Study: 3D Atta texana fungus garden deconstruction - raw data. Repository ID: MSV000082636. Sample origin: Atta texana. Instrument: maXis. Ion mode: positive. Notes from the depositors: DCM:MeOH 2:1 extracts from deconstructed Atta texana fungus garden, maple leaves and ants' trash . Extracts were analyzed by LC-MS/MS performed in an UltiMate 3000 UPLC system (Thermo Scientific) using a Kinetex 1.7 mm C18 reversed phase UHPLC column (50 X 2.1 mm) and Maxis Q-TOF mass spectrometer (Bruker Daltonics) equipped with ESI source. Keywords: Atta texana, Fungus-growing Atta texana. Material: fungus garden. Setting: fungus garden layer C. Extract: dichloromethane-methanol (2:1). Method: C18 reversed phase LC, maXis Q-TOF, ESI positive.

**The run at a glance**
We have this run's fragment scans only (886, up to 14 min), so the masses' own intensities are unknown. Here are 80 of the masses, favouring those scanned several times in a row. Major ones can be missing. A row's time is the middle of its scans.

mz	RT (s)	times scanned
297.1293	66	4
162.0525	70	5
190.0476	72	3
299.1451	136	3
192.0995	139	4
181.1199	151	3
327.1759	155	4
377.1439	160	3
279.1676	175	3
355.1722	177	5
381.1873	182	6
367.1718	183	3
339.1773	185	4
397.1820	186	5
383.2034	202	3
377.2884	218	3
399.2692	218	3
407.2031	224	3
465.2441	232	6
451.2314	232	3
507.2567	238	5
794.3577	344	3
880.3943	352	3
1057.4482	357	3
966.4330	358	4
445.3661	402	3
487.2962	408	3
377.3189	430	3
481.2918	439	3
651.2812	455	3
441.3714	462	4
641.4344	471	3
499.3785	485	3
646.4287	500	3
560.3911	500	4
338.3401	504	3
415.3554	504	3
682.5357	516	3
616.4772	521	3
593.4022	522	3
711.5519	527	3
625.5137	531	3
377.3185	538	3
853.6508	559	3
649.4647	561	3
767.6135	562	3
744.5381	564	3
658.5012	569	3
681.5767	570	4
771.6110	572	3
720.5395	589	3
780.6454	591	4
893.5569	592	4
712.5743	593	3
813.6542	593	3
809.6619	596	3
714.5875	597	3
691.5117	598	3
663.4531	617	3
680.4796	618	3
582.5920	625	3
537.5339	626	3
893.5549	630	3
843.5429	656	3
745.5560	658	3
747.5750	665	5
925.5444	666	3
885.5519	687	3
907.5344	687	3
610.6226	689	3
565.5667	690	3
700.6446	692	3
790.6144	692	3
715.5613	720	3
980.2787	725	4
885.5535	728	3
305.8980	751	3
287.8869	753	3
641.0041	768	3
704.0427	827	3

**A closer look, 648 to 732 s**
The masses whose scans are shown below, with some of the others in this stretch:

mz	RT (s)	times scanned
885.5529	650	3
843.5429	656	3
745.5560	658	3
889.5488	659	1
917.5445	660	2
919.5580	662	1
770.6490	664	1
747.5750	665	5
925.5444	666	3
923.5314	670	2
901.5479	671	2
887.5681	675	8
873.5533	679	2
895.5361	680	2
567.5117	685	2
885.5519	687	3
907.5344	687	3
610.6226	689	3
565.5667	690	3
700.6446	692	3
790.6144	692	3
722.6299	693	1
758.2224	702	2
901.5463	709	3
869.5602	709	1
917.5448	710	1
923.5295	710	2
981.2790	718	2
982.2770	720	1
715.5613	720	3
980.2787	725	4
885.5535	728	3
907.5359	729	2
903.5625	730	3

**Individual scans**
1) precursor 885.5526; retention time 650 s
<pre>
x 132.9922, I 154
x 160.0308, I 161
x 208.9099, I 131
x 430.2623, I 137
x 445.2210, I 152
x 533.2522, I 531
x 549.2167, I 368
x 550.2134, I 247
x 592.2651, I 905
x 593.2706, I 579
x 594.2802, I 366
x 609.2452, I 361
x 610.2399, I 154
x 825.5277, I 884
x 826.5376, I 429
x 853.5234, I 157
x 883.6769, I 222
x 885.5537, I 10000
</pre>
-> Tentative composition C55H73N4O6+.
Structure candidates for C55H72N4O6 [M+H]+, most likely first:
  C=CC1=C(C)C2=NC1=CC1=NC(=C(CC)C1=CO)C=c1[nH]c3c(c1C)C(=O)C(C(=O)OC)C=3C1=NC(=C2)C(C)C1CCC(=O)OCC=C(C)CCCC(C)CCCC(C)CCCC(C)C (0.15)
  Pheophytin-b, C=Cc1c(C)c2cc3nc(c4c5[nH]c(cc6nc(cc1[nH]2)C(C=O)=C6CC)c(C)c5C(=O)C4C(=O)OC)C(CCC(=O)OCC=C(C)CCCC(C)CCCC(C)CCCC(C)C)C3C (0.06)
  CCC1=C(C)c2cc3[nH]c(cc4nc(c5c6[nH]c(cc1n2)c(C)c6C(O)=C5C(=O)OC)C(CCC(=O)OCC=C(C)CCCC(C)CCCC(C)CCCC(C)C)=C4C)c(C)c3C(C)=O (0.05)
  C=CC1=C(C)c2cc3[nH]c(c4c5nc(cc6[nH]c(cc1n2)c(C=O)c6CC)C(C)=C5C(=O)C4C(=O)OC)C(CCC(=O)OCC=C(C)CCCC(C)CCCC(C)CCCC(C)C)C3C (0.04)
  not listed (0.70)

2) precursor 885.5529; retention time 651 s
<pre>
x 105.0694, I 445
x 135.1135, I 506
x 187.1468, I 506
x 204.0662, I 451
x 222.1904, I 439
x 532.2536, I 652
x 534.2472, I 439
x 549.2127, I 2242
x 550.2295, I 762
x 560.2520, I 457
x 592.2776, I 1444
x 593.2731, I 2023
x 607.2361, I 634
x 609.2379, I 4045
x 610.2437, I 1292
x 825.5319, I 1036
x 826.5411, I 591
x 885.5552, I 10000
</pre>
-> Mass differences fit C2H4O2 to 825.5319. Ion C55H73N4O6+, likely [M+H]+ of C55H72N4O6; structure open. A better scan would help confirm this.
Structure candidates for C55H72N4O6 [M+H]+, most likely first:
  Pheophytin-b, C=Cc1c(C)c2cc3nc(c4c5[nH]c(cc6nc(cc1[nH]2)C(C=O)=C6CC)c(C)c5C(=O)C4C(=O)OC)C(CCC(=O)OCC=C(C)CCCC(C)CCCC(C)CCCC(C)C)C3C (0.16)
  C=CC1=C(C)c2cc3[nH]c(c4c5nc(cc6[nH]c(cc1n2)c(C=O)c6CC)C(C)=C5C(=O)C4C(=O)OC)C(CCC(=O)OCC=C(C)CCCC(C)CCCC(C)CCCC(C)C)C3C (0.08)
  CCC1=C(C)c2cc3[nH]c(cc4nc(c5c6[nH]c(cc1n2)c(C)c6C(O)=C5C(=O)OC)C(CCC(=O)OCC=C(C)CCCC(C)CCCC(C)CCCC(C)C)=C4C)c(C)c3C(C)=O (0.03)
  CCC1=C(C)c2cc3[nH]c(cc4nc(c5c6[nH]c(cc1n2)c(C)c6C(=O)C=5C(=O)OC)C(CCC(=O)OCC=C(C)CCCC(C)CCCC(C)CCCC(C)C)=C4C)c(C)c3=C(C)O (0.03)
  C=CC1=C(CO)c2cc3[nH]c(cc4nc(c5c6[nH]c(cc1n2)c(C)c6C(O)=C5C(=O)OC)C(CCC(=O)OCC=C(C)CCCC(C)CCCC(C)CCCC(C)C)C4C)c(C)c3C=C (0.03)
  not listed (0.67)

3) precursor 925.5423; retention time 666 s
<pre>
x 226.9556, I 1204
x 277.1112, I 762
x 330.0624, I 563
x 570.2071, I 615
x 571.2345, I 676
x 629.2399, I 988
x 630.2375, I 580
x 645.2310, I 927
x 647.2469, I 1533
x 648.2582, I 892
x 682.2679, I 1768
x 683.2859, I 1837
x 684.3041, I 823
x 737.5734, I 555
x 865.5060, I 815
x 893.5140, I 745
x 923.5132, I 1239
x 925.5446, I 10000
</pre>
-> Mass differences fit CH4O to 893.5140. Ion C55H74N4NaO7+, likely [M+Na]+ of C55H74N4O7; structure open. Another ion of the same compound would help confirm this.

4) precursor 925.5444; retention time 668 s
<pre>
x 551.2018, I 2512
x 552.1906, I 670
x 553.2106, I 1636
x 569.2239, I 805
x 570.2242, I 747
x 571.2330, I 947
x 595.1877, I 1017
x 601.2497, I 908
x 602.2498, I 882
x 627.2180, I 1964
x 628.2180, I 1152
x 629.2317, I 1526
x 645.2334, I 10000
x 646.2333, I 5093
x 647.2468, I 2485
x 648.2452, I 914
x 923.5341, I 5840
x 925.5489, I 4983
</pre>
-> Ion C55H74N4NaO7+, likely [M+Na]+ of C55H74N4O7; structure open. Another ion of the same compound would help confirm this.

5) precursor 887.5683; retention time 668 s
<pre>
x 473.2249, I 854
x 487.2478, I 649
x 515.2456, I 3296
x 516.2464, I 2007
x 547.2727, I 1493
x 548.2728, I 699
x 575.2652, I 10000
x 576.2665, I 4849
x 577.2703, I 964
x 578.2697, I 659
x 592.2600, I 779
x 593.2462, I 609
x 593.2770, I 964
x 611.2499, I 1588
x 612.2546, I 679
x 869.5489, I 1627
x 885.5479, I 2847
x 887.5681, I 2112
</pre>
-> Tentative composition C55H75N4O6+. A better scan would help confirm this.
Structure candidates for C55H74N4O6 [M+H]+, most likely first:
  Bacteriochlorophyll B, CC=C1c2cc3[nH]c4c(c3C)C(=O)C(C(=O)OC)c4c3nc(cc4[nH]c(cc(n2)C1C)c(C(C)=O)c4C)C(C)C3CCC(=O)OCC=C(C)CCCC(C)CCCC(C)CCCC(C)C (0.05)
  C=Cc1c(C)c2cc3nc(c4c5[nH]c(cc6nc(cc1[nH]2)C(=CO)C6CC)c(C)c5C(=O)C4C(=O)OC)C(CCC(=O)OCC=C(C)CCCC(C)CCCC(C)CCCC(C)C)C3C (0.05)
  C=Cc1c(=CO)c2cc3nc(c4c5nc(cc6[nH]c(cc1[nH]2)c(C)c6CC)=C(C)C5=C(O)C4C(=O)OC)C(CCC(=O)OCC=C(C)CCCC(C)CCCC(C)CCCC(C)C)C3C (0.03)
  C=Cc1c(C)c2cc3nc(c4c5[nH]c(cc6nc(cc1[nH]2)C(CO)=C6CC)c(C)c5C(O)=C4C(=O)OC)C(CCC(=O)OCC=C(C)CCCC(C)CCCC(C)CCCC(C)C)C3C (0.03)
  not listed (0.84)

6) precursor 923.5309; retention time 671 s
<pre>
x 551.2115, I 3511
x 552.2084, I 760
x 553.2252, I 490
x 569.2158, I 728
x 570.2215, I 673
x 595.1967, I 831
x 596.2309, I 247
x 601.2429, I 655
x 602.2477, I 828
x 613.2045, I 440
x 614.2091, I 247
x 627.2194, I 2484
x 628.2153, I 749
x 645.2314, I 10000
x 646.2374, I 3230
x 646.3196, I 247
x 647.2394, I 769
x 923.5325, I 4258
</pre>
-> Tentative composition C55H72N4NaO7+. A better scan would help confirm this.

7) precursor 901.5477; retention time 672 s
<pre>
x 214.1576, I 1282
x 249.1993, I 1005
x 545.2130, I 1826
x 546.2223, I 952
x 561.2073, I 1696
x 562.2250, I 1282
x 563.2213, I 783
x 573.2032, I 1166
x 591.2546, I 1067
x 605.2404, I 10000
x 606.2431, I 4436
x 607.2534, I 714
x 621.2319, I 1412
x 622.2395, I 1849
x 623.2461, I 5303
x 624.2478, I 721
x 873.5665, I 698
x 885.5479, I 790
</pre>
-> Ion C55H73N4O7+, likely [M+H]+ of C55H72N4O7; structure open. A better scan would help confirm this.
Structure candidates for C55H72N4O7 [M+H]+, most likely first:
  C=Cc1c(C)c2cc3nc(c4c5[nH]c(cc6nc(cc1[nH]2)C(C=O)=C6CC)c(C)c5C(=O)C4(O)C(=O)OC)C(CCC(=O)OCC=C(C)CCCC(C)CCCC(C)CCCC(C)C)C3C (0.20)
  not listed (0.80)

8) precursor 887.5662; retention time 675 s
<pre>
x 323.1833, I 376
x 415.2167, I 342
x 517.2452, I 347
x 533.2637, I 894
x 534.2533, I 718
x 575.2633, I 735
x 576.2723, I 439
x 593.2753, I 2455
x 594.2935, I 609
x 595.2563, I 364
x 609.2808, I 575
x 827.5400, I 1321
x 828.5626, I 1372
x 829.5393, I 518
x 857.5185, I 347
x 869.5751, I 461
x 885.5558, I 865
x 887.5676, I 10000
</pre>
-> Tentative composition C55H75N4O6+.

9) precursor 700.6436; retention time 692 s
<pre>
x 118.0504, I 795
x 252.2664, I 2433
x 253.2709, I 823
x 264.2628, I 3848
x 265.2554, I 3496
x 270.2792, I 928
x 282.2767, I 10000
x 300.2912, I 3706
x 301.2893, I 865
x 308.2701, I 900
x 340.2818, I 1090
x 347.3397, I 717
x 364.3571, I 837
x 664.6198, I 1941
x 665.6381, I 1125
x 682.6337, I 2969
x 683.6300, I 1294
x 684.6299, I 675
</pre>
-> Mass differences fit H2O to 682.6337. Ion C42H86NO6+, likely [M+H]+ of C42H85NO6; structure open.

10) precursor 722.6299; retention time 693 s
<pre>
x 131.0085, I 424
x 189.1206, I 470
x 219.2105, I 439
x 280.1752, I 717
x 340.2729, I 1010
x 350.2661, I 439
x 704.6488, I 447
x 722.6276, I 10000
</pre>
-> Tentative composition C42H85NNaO6+. Another ion of the same compound would help confirm this.

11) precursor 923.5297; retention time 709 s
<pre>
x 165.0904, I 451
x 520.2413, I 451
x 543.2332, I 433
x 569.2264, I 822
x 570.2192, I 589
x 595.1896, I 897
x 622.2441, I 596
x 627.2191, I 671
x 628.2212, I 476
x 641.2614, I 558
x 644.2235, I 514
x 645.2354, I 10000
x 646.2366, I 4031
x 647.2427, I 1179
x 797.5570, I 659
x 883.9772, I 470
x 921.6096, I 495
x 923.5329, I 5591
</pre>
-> Tentative composition C55H72N4NaO7+.

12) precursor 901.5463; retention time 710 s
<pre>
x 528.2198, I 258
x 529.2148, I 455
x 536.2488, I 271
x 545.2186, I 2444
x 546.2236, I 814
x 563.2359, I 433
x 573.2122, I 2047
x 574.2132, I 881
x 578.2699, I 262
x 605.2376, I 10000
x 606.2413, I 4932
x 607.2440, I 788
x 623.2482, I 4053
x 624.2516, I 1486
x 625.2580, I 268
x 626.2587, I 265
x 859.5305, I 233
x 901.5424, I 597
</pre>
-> Ion C55H73N4O7+, likely [M+H]+ of C55H72N4O7; structure open. Likely class: Tetrapyrroles and derivatives.
Structure candidates for C55H72N4O7 [M+H]+, most likely first:
  C=Cc1c(C)c2cc3nc(c4c5[nH]c(cc6nc(cc1[nH]2)C(C=O)=C6CC)c(C)c5C(=O)C4(O)C(=O)OC)C(CCC(=O)OCC=C(C)CCCC(C)CCCC(C)CCCC(C)C)C3C (0.32)
  not listed (0.68)

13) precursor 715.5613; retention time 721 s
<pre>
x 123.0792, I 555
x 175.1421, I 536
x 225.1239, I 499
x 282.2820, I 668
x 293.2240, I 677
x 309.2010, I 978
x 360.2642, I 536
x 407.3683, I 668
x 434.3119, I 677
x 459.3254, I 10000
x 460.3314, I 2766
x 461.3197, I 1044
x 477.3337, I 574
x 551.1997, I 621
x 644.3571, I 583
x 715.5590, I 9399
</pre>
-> Tentative composition C46H76NaO4+. Another ion of the same compound would help confirm this.

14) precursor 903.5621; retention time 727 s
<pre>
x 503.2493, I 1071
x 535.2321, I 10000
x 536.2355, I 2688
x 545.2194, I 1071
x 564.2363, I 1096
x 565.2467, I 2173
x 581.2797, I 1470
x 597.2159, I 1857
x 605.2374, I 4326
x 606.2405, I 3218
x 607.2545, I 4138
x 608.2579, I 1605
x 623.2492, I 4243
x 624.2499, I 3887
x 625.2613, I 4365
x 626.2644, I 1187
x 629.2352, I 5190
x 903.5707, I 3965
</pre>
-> [M+H]+ of C55H74N4O7; a weak lead is C=Cc1c(C)c2cc3nc(c4c5nc(cc6[nH]c(cc1[nH]2)c(C)c6CC)C(C)=C5C(=O)OC4(O)C(=O)OC)C(CCC(=O)OCC=C(C)CCCC(C)CCCC(C)CCCC(C)C)C3C or something close to it. A better scan would help confirm this.

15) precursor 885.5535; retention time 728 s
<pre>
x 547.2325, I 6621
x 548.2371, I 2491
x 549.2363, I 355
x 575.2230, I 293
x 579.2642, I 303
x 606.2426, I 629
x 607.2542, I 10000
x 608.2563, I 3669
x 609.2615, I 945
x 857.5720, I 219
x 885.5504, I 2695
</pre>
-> Peaks explained: 607.2542 C35H35N4O6+, 547.2325 C33H31N4O4+. Ion C55H73N4O6+, likely [M+H]+ of C55H72N4O6; structure open.

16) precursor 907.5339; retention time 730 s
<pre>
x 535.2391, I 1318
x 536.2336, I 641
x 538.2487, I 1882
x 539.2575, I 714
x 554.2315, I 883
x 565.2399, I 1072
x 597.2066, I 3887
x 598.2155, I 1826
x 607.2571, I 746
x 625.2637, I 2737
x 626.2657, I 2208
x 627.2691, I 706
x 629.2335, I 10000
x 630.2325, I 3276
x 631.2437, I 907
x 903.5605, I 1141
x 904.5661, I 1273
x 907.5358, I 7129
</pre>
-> Elutes with scan 15, and together they fit one molecule, C55H72N4O6, as [M+H]+ there and [M+Na]+ here. That would make the ion C55H72N4NaO6+.
Structure candidates for C55H72N4O6 [M+Na]+, most likely first:
  C=CC1=C(C)C2=NC1=CC1=NC(=C(CC)C1=CO)C=c1[nH]c3c(c1C)C(=O)C(C(=O)OC)C=3C1=NC(=C2)C(C)C1CCC(=O)OCC=C(C)CCCC(C)CCCC(C)CCCC(C)C (0.12)
  CCC1=C(C)C2=NC1=CC1=NC3=C(C4=NC(=CC5=NC(=C2)C(C(C)=O)=C5C)C(C)C4CCC(=O)OCC=C(C)CCCC(C)CCCC(C)CCCC(C)C)C(C(=O)OC)C(=O)C3=C1C (in silico) (0.05)
  C=CC1=C2C=C3N=C(C=c4[nH]c5c(c4C)C(=O)C(C(=O)OC)C=5C4=NC(=CC(=N2)C1=CO)C(C)C4CCC(=O)OCC=C(C)CCCC(C)CCCC(C)CCCC(C)C)C(CC)=C3C (0.05)
  not listed (0.78)

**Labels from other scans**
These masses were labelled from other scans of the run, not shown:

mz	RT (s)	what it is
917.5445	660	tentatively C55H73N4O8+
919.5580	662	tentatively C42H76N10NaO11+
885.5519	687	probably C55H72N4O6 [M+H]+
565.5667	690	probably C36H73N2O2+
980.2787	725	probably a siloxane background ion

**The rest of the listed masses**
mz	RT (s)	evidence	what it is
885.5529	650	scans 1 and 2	probably C55H72N4O6 [M+H]+
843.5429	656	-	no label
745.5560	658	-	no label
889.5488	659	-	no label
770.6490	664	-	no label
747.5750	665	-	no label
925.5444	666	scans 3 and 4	probably C55H74N4O7 [M+Na]+
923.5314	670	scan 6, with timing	probably [M+Na]+ of the molecule that gives 901.5479 (C55H72N4O7)
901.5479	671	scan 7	probably C55H72N4O7 [M+H]+
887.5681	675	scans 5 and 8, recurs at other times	tentatively C55H75N4O6+ (perhaps background, or a peak's tail)
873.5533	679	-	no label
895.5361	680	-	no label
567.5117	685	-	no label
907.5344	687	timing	probably [M+Na]+ of the molecule that gives 885.5519 (C55H72N4O6)
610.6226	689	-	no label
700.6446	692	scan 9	probably C42H85NO6 [M+H]+
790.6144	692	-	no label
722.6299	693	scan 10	tentatively C42H85NNaO6+
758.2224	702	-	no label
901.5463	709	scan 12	probably C55H72N4O7 [M+H]+
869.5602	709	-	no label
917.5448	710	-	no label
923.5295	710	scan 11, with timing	probably [M+Na]+ of the molecule that gives 901.5463 (C55H72N4O7)
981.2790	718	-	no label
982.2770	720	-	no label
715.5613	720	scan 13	tentatively C46H76NaO4+
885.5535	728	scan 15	probably C55H72N4O6 [M+H]+
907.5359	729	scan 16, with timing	probably [M+Na]+ of the molecule that gives 885.5535 (C55H72N4O6)
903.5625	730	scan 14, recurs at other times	tentatively C=Cc1c(C)c2cc3nc(c4c5nc(cc6[nH]c(cc1[nH]2)c(C)c6CC)C(C)=C5C(=O)OC4(O)C(=O)OC)C(CCC(=O)OCC=C(C)CCCC(C)CCCC(C)CCCC(C)C)C3C or an isomer, C55H74N4O7 [M+H]+ (perhaps background, or a peak's tail)

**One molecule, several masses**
- At 671 s, 2 masses probably come from one molecule, C55H72N4O7: 901.5479 [M+H]+ and 923.5314 [M+Na]+.
- At 687 s, 2 masses probably come from one molecule, C55H72N4O6: 885.5519 [M+H]+ and 907.5344 [M+Na]+.
- At 709 s, 2 masses probably come from one molecule, C55H72N4O7: 901.5463 [M+H]+ and 923.5295 [M+Na]+.
- At 728 s, 2 masses probably come from one molecule, C55H72N4O6: 885.5535 [M+H]+ and 907.5359 [M+Na]+.